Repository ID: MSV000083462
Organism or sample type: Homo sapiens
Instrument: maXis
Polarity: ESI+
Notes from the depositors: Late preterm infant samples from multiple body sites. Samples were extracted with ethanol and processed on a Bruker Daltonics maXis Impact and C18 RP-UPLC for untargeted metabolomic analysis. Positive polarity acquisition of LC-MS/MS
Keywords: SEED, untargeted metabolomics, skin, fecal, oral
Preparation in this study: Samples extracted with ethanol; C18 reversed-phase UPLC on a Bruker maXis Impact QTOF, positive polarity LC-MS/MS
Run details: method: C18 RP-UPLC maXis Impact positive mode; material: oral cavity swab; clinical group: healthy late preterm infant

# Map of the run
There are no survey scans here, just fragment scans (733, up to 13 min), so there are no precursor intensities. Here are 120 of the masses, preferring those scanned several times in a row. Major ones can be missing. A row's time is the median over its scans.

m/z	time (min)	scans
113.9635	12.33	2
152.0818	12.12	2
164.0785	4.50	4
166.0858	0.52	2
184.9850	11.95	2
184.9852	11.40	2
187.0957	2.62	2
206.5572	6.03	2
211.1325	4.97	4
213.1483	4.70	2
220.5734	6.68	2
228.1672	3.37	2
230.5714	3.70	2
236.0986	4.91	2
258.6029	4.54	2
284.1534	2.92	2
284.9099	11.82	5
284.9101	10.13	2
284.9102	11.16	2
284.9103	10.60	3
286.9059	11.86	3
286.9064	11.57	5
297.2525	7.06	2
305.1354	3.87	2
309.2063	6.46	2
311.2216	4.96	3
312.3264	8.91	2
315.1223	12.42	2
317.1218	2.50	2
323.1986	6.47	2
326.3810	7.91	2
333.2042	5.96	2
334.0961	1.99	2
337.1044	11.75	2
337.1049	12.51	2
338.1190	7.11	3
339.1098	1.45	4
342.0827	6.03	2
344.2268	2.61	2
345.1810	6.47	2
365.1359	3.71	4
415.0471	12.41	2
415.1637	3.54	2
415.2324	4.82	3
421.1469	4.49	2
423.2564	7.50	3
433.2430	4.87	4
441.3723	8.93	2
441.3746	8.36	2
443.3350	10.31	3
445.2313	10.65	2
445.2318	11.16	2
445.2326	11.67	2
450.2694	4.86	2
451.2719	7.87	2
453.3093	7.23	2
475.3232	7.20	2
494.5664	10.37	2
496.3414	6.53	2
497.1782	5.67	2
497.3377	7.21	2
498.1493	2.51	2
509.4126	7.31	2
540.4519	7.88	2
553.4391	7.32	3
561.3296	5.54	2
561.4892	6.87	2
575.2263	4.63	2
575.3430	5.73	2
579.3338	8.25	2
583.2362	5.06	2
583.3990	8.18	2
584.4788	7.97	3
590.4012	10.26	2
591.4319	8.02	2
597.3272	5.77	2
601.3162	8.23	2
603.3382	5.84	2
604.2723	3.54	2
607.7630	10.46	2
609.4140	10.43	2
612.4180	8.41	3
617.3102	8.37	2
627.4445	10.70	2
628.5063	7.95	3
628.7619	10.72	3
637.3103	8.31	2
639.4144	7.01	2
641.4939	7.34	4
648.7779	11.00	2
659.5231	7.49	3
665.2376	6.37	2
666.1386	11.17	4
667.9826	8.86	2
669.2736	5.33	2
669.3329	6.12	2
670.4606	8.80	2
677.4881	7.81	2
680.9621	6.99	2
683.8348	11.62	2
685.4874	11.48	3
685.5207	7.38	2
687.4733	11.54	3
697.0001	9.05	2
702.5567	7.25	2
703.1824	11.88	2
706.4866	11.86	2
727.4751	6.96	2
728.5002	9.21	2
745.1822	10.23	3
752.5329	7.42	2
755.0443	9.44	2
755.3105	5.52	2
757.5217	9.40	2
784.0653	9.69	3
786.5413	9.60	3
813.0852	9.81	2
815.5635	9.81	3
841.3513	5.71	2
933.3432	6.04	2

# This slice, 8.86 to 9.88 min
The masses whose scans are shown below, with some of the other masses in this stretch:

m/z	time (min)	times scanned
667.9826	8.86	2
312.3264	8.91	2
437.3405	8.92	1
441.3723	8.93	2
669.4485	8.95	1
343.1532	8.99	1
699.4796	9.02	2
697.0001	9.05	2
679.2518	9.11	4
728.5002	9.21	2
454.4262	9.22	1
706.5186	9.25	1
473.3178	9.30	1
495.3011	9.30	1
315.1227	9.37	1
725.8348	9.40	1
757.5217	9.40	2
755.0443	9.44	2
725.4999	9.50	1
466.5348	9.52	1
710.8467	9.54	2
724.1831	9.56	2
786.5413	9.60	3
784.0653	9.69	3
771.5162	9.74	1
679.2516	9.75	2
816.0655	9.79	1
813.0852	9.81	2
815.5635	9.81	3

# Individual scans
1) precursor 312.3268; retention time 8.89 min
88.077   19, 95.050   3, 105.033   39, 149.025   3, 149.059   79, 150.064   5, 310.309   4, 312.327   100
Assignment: Ion formula C20H42NO+; adduct and structure open. A better scan would help confirm this.

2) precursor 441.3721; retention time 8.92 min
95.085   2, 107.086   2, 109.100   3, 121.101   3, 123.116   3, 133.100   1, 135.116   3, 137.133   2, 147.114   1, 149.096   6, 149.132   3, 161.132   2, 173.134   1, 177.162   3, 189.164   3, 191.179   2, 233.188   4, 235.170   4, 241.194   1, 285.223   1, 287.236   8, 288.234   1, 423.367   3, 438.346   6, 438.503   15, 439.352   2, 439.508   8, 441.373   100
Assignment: Ion formula C30H49O2+; adduct and structure open. A better scan would help confirm this.
Peak formulas, by exact mass:
  441.373 precursor
  423.367 C30H47O+ loss of H2O
  287.236 C20H31O+ loss of C10H18O
  285.223 C20H29O+ loss of C10H20O
  241.194 C18H25+
  235.170 C15H23O2+
  233.188 C16H25O+
  191.179 C14H23+
  189.164 C14H21+
  177.162 C13H21+
  173.134 C13H17+
  161.132 C12H17+
  149.132 C11H17+
  149.096 C10H13O+
  137.133 C10H17+
  135.116 C10H15+
  133.100 C10H13+
  123.116 C9H15+
  121.101 C9H13+
  109.100 C8H13+
  107.086 C8H11+
  95.085 C7H11+
Possible structures for C30H48O2 [M+H]+ (probability):
  11-oxo-alpha-amyrin, CC1CCC2(C)CCC3(C)C(=CC(=O)C4C5(C)CCC(O)C(C)(C)C5CCC43C)C2C1C (0.19)
  11-oxo-beta-amyrin, CC1(C)CCC2(C)CCC3(C)C(=CC(=O)C4C5(C)CCC(O)C(C)(C)C5CCC43C)C2C1 (0.04)
  none of these (0.77)

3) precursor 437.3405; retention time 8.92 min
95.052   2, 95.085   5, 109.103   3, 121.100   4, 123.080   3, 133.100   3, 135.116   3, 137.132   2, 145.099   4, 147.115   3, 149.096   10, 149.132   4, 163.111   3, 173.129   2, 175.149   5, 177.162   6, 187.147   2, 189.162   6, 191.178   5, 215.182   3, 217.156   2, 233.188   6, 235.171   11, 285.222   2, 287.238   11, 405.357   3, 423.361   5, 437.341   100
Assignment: Likely formula C30H44O2 ([M+H]+, ion C30H45O2+). A better scan would help confirm this.
Peak formulas, by exact mass:
  437.341 precursor
  287.238 C20H31O+ loss of C10H14O
  285.222 C20H29O+ loss of C10H16O
  235.171 C15H23O2+
  233.188 C16H25O+
  215.182 C16H23+
  191.178 C14H23+
  189.162 C14H21+
  187.147 C14H19+
  177.162 C13H21+
  175.149 C13H19+
  163.111 C11H15O+
  149.132 C11H17+
  149.096 C10H13O+
  137.132 C10H17+
  135.116 C10H15+
  133.100 C10H13+
  123.080 C8H11O+
  121.100 C9H13+
  109.103 C8H13+
  95.085 C7H11+
Possible structures for C30H44O2 [M+H]+ (probability):
  CC1CCC2(C)CCC3(C)C(=CC(=O)C4C5(C)C=CC(=O)C(C)(C)C5CCC43C)C2C1C (in silico) (0.09)
  CC1(C)CCC2(C)CCC3(C)C(=CC(=O)C4C5(C)C=CC(=O)C(C)(C)C5CCC43C)C2C1 (in silico) (0.09)
  none of these (0.82)

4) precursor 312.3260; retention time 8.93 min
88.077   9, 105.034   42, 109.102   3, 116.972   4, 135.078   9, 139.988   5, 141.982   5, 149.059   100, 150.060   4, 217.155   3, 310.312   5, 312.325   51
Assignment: Ion formula C20H42NO+; adduct and structure open. A better scan would help confirm this. Some main peaks are unassigned, so the spectrum may be mixed.

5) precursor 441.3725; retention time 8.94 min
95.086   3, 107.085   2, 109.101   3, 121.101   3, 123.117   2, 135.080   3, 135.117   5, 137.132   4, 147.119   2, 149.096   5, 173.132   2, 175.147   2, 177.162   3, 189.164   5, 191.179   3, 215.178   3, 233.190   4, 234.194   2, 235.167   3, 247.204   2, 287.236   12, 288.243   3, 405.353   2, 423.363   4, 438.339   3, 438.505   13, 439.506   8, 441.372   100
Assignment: Ion formula C30H49O2+; adduct and structure open. Class: Prenol lipids.
Peak formulas, by exact mass:
  441.372 precursor
  423.363 C30H47O+ loss of H2O
  405.353 C30H45+ loss of 2 H2O
  287.236 C20H31O+ loss of C10H18O
  247.204 C17H27O+ loss of C13H22O
  235.167 C15H23O2+
  233.190 C16H25O+
  215.178 C16H23+
  191.179 C14H23+
  189.164 C14H21+
  177.162 C13H21+
  175.147 C13H19+
  173.132 C13H17+
  149.096 C10H13O+
  147.119 C11H15+
  137.132 C10H17+
  135.117 C10H15+
  135.080 C9H11O+
  123.117 C9H15+
  121.101 C9H13+
  109.101 C8H13+
  107.085 C8H11+
  95.086 C7H11+

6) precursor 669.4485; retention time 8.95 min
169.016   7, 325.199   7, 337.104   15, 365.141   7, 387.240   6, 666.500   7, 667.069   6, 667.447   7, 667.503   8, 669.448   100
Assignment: Best ion formula, uncertain: C35H67NaO8P+. Another ion of the same compound would help confirm this.

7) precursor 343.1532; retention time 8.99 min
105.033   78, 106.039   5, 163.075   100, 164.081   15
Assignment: [M+H]+ of C20H22O5; best candidate, uncertain: Di(propylene glycol) dibenzoate, CC(COCC(C)OC(=O)c1ccccc1)OC(=O)c1ccccc1.
Peak formulas, by exact mass:
  163.075 C10H11O2+ loss of C10H12O3
  105.033 C7H5O+
Possible structures for C20H22O5 [M+H]+ (probability):
  Di(propylene glycol) dibenzoate, CC(COCC(C)OC(=O)c1ccccc1)OC(=O)c1ccccc1 (0.61)
  2-(2-benzoyloxypropoxy)propyl benzoate, CC(COC(=O)c1ccccc1)OCC(C)OC(=O)c1ccccc1 (0.11)
  3-(3-benzoyloxypropoxy)propyl benzoate, O=C(OCCCOCCCOC(=O)c1ccccc1)c1ccccc1 (0.10)
  2-(1-benzoyloxypropan-2-yloxy)propyl benzoate, CC(COC(=O)c1ccccc1)OC(C)COC(=O)c1ccccc1 (0.09)
  none of these (0.09)

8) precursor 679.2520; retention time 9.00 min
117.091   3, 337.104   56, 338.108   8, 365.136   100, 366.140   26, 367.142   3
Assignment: Tentative formulas, best first: C40H39O10+ 0.13.

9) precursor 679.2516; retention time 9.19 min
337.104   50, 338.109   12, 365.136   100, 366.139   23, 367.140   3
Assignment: Tentative formulas, best first: C40H39O10+ 0.12.

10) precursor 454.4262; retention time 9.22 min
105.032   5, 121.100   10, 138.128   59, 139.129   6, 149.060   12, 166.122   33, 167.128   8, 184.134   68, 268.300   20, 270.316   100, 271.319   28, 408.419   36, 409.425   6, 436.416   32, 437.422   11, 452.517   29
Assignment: [M+H]+ of C28H55NO3; a weak lead is 10-(octadecylamino)-10-oxodecanoic acid, CCCCCCCCCCCCCCCCCCNC(=O)CCCCCCCCC(=O)O or something close to it.
Peak formulas, by exact mass:
  436.416 C28H54NO2+ loss of H2O
  408.419 C27H54NO+ loss of CH2O2
  270.316 C18H40N+ loss of C10H16O3
  268.300 C18H38N+ loss of C10H18O3
  184.134 C10H18NO2+
  166.122 C10H16NO+
  138.128 C9H16N+
  121.100 C9H13+
  105.032 C7H5O+

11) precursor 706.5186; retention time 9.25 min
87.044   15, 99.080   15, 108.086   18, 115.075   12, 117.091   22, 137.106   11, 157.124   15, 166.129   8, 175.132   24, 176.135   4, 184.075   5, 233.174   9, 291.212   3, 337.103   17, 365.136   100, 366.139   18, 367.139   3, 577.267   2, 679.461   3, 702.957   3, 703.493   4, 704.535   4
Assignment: Low-mass fragments fit 157.124 C9H17O2+, 87.044 C4H7O2+.

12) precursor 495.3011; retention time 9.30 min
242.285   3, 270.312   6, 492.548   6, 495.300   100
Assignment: Ion formula C29H45NaO3P+; adduct and structure open. Another ion of the same compound would help confirm this.

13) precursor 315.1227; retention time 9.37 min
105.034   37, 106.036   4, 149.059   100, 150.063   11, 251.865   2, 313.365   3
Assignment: [M+H]+ of C18H18O5; probably Diethylene glycol dibenzoate, O=C(OCCOCCOC(=O)c1ccccc1)c1ccccc1 or a near isomer.
Peak formulas, by exact mass:
  149.059 C9H9O2+ loss of C9H10O3
  105.034 C7H5O+
Possible structures for C18H18O5 [M+H]+ (probability):
  Diethylene glycol dibenzoate, O=C(OCCOCCOC(=O)c1ccccc1)c1ccccc1 (0.42)
  none of these (0.58)

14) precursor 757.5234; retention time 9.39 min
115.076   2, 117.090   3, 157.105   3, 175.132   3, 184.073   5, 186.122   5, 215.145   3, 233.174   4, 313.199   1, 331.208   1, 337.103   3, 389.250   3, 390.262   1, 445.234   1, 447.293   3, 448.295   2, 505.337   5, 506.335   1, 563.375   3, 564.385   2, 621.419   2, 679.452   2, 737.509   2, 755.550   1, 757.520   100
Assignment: Best ion formula, uncertain: C42H75N2NaO6P+. Another ion of the same compound would help confirm this.
Peak formulas, by exact mass:
  757.520 precursor
  215.145 C15H19O+
  175.132 C9H19O3+
  117.090 C6H13O2+
  115.076 C6H11O2+

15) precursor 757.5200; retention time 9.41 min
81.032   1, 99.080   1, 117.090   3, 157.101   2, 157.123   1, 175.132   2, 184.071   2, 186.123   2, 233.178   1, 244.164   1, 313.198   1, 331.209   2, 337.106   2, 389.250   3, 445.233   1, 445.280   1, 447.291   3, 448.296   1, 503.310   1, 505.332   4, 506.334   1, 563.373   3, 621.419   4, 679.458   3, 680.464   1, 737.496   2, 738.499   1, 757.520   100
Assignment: Best ion formula, uncertain: C42H75N2NaO6P+. Another ion of the same compound would help confirm this.

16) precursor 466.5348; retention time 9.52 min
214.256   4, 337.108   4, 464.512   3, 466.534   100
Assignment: Best ion formula, uncertain: C32H68N+.

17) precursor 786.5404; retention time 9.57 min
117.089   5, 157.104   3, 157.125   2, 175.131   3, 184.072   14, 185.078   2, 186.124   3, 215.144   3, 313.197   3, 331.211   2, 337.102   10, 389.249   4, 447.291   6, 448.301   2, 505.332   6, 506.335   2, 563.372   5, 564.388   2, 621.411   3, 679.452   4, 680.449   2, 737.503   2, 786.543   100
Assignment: Best ion formula, uncertain: C44H78NNaO7P+. Another ion of the same compound would help confirm this.

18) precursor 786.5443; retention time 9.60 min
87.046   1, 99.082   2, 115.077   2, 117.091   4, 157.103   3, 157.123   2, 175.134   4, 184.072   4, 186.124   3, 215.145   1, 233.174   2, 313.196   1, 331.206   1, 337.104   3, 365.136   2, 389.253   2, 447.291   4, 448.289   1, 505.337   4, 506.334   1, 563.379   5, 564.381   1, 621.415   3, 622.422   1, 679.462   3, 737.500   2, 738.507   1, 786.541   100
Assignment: Best ion formula, uncertain: C44H78NNaO7P+. Another ion of the same compound would help confirm this.
Peak formulas, by exact mass:
  786.541 precursor
  506.334 C27H50NNaO4P+
  233.174 C12H25O4+
  215.145 C15H19O+
  186.124 C11H17NNa+
  175.134 C9H19O3+
  157.123 C9H17O2+
  157.103 C12H13+
  117.091 C6H13O2+
  115.077 C6H11O2+
  99.082 C6H11O+
  87.046 C4H7O2+

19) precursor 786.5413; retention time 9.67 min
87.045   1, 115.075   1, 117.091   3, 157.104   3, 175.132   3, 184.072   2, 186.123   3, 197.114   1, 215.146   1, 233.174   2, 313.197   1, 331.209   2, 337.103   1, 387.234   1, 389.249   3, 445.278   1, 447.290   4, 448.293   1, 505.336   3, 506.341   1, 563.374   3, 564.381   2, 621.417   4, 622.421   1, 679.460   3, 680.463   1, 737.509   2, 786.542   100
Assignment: Probably PC O-36:6, C44H78NO7P, as [M+Na]+. Another ion of the same compound would help confirm this.
Peak formulas, by exact mass:
  786.542 precursor
  233.174 C12H25O4+
  215.146 C15H19O+
  197.114 C9H18NaO3+
  175.132 C9H19O3+
  117.091 C6H13O2+
  115.075 C6H11O2+
  87.045 C4H7O2+

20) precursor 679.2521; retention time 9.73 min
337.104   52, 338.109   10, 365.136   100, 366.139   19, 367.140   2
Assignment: Tentative formulas, best first: C40H39O10+ 0.15.

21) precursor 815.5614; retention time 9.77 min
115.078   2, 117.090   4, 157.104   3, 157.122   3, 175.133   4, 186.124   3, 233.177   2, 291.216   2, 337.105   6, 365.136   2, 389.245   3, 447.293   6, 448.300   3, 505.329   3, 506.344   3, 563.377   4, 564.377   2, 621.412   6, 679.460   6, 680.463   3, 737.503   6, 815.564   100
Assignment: Best ion formula, uncertain: C46H81NaO8P+. Another ion of the same compound would help confirm this.
Peak formulas, by exact mass:
  815.564 precursor
  291.216 C15H31O5+
  233.177 C12H25O4+
  175.133 C9H19O3+
  157.122 C9H17O2+
  117.090 C6H13O2+

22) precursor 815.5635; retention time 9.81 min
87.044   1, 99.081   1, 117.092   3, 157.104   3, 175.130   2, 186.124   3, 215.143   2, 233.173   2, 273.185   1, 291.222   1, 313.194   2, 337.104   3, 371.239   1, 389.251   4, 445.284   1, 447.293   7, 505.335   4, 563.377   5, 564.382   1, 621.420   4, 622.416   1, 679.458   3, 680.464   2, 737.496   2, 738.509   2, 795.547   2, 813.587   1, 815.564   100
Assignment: Best ion formula, uncertain: C46H81NaO8P+. Another ion of the same compound would help confirm this.

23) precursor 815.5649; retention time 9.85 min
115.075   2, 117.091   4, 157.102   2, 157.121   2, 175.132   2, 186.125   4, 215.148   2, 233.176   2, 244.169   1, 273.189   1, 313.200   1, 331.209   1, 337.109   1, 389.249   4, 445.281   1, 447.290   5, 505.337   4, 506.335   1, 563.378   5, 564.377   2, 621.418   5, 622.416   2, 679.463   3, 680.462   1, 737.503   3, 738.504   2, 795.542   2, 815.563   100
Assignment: Best ion formula, uncertain: C46H81NaO8P+. Another ion of the same compound would help confirm this.
Peak formulas, by exact mass:
  815.563 precursor
  505.337 C28H51NaO4P+
  233.176 C12H25O4+
  175.132 C9H19O3+
  157.121 C9H17O2+
  157.102 C12H13+
  117.091 C6H13O2+
  115.075 C6H11O2+

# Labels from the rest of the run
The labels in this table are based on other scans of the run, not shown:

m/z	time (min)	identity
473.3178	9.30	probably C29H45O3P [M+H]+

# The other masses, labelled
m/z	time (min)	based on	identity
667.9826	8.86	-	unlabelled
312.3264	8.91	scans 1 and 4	probably C20H42NO+
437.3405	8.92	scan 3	probably C30H44O2 [M+H]+
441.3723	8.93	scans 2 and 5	probably C30H49O2+
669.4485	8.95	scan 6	tentatively C35H67NaO8P+
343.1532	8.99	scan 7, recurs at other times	tentatively Di(propylene glycol) dibenzoate, C20H22O5 [M+H]+, usually a lab contaminant (perhaps background, or a peak's tail)
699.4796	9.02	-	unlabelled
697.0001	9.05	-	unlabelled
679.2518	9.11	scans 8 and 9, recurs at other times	unlabelled (perhaps background, or a peak's tail)
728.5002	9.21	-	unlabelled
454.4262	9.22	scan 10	tentatively 10-(octadecylamino)-10-oxodecanoic acid or an isomer, C28H55NO3 [M+H]+, usually a lab contaminant
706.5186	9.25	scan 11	unlabelled
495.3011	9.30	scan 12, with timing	probably [M+Na]+ of the molecule that gives 473.3178 (C29H45O3P)
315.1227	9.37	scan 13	likely Diethylene glycol dibenzoate or an isomer, C18H18O5 [M+H]+, usually a lab contaminant
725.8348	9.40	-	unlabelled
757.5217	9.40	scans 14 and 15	tentatively C42H75N2NaO6P+
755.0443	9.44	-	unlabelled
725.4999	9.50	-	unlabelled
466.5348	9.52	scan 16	tentatively C32H68N+
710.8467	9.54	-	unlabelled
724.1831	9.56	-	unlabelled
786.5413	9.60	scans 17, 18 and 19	likely PC O-36:6, C44H78NO7P [M+Na]+
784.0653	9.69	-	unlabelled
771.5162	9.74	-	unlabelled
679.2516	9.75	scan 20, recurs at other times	unlabelled (perhaps background, or a peak's tail)
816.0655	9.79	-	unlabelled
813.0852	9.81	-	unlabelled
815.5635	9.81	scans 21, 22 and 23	tentatively C46H81NaO8P+

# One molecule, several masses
- At 9.30 min, 2 masses probably come from one molecule, C29H45O3P: 473.3178 [M+H]+ and 495.3011 [M+Na]+.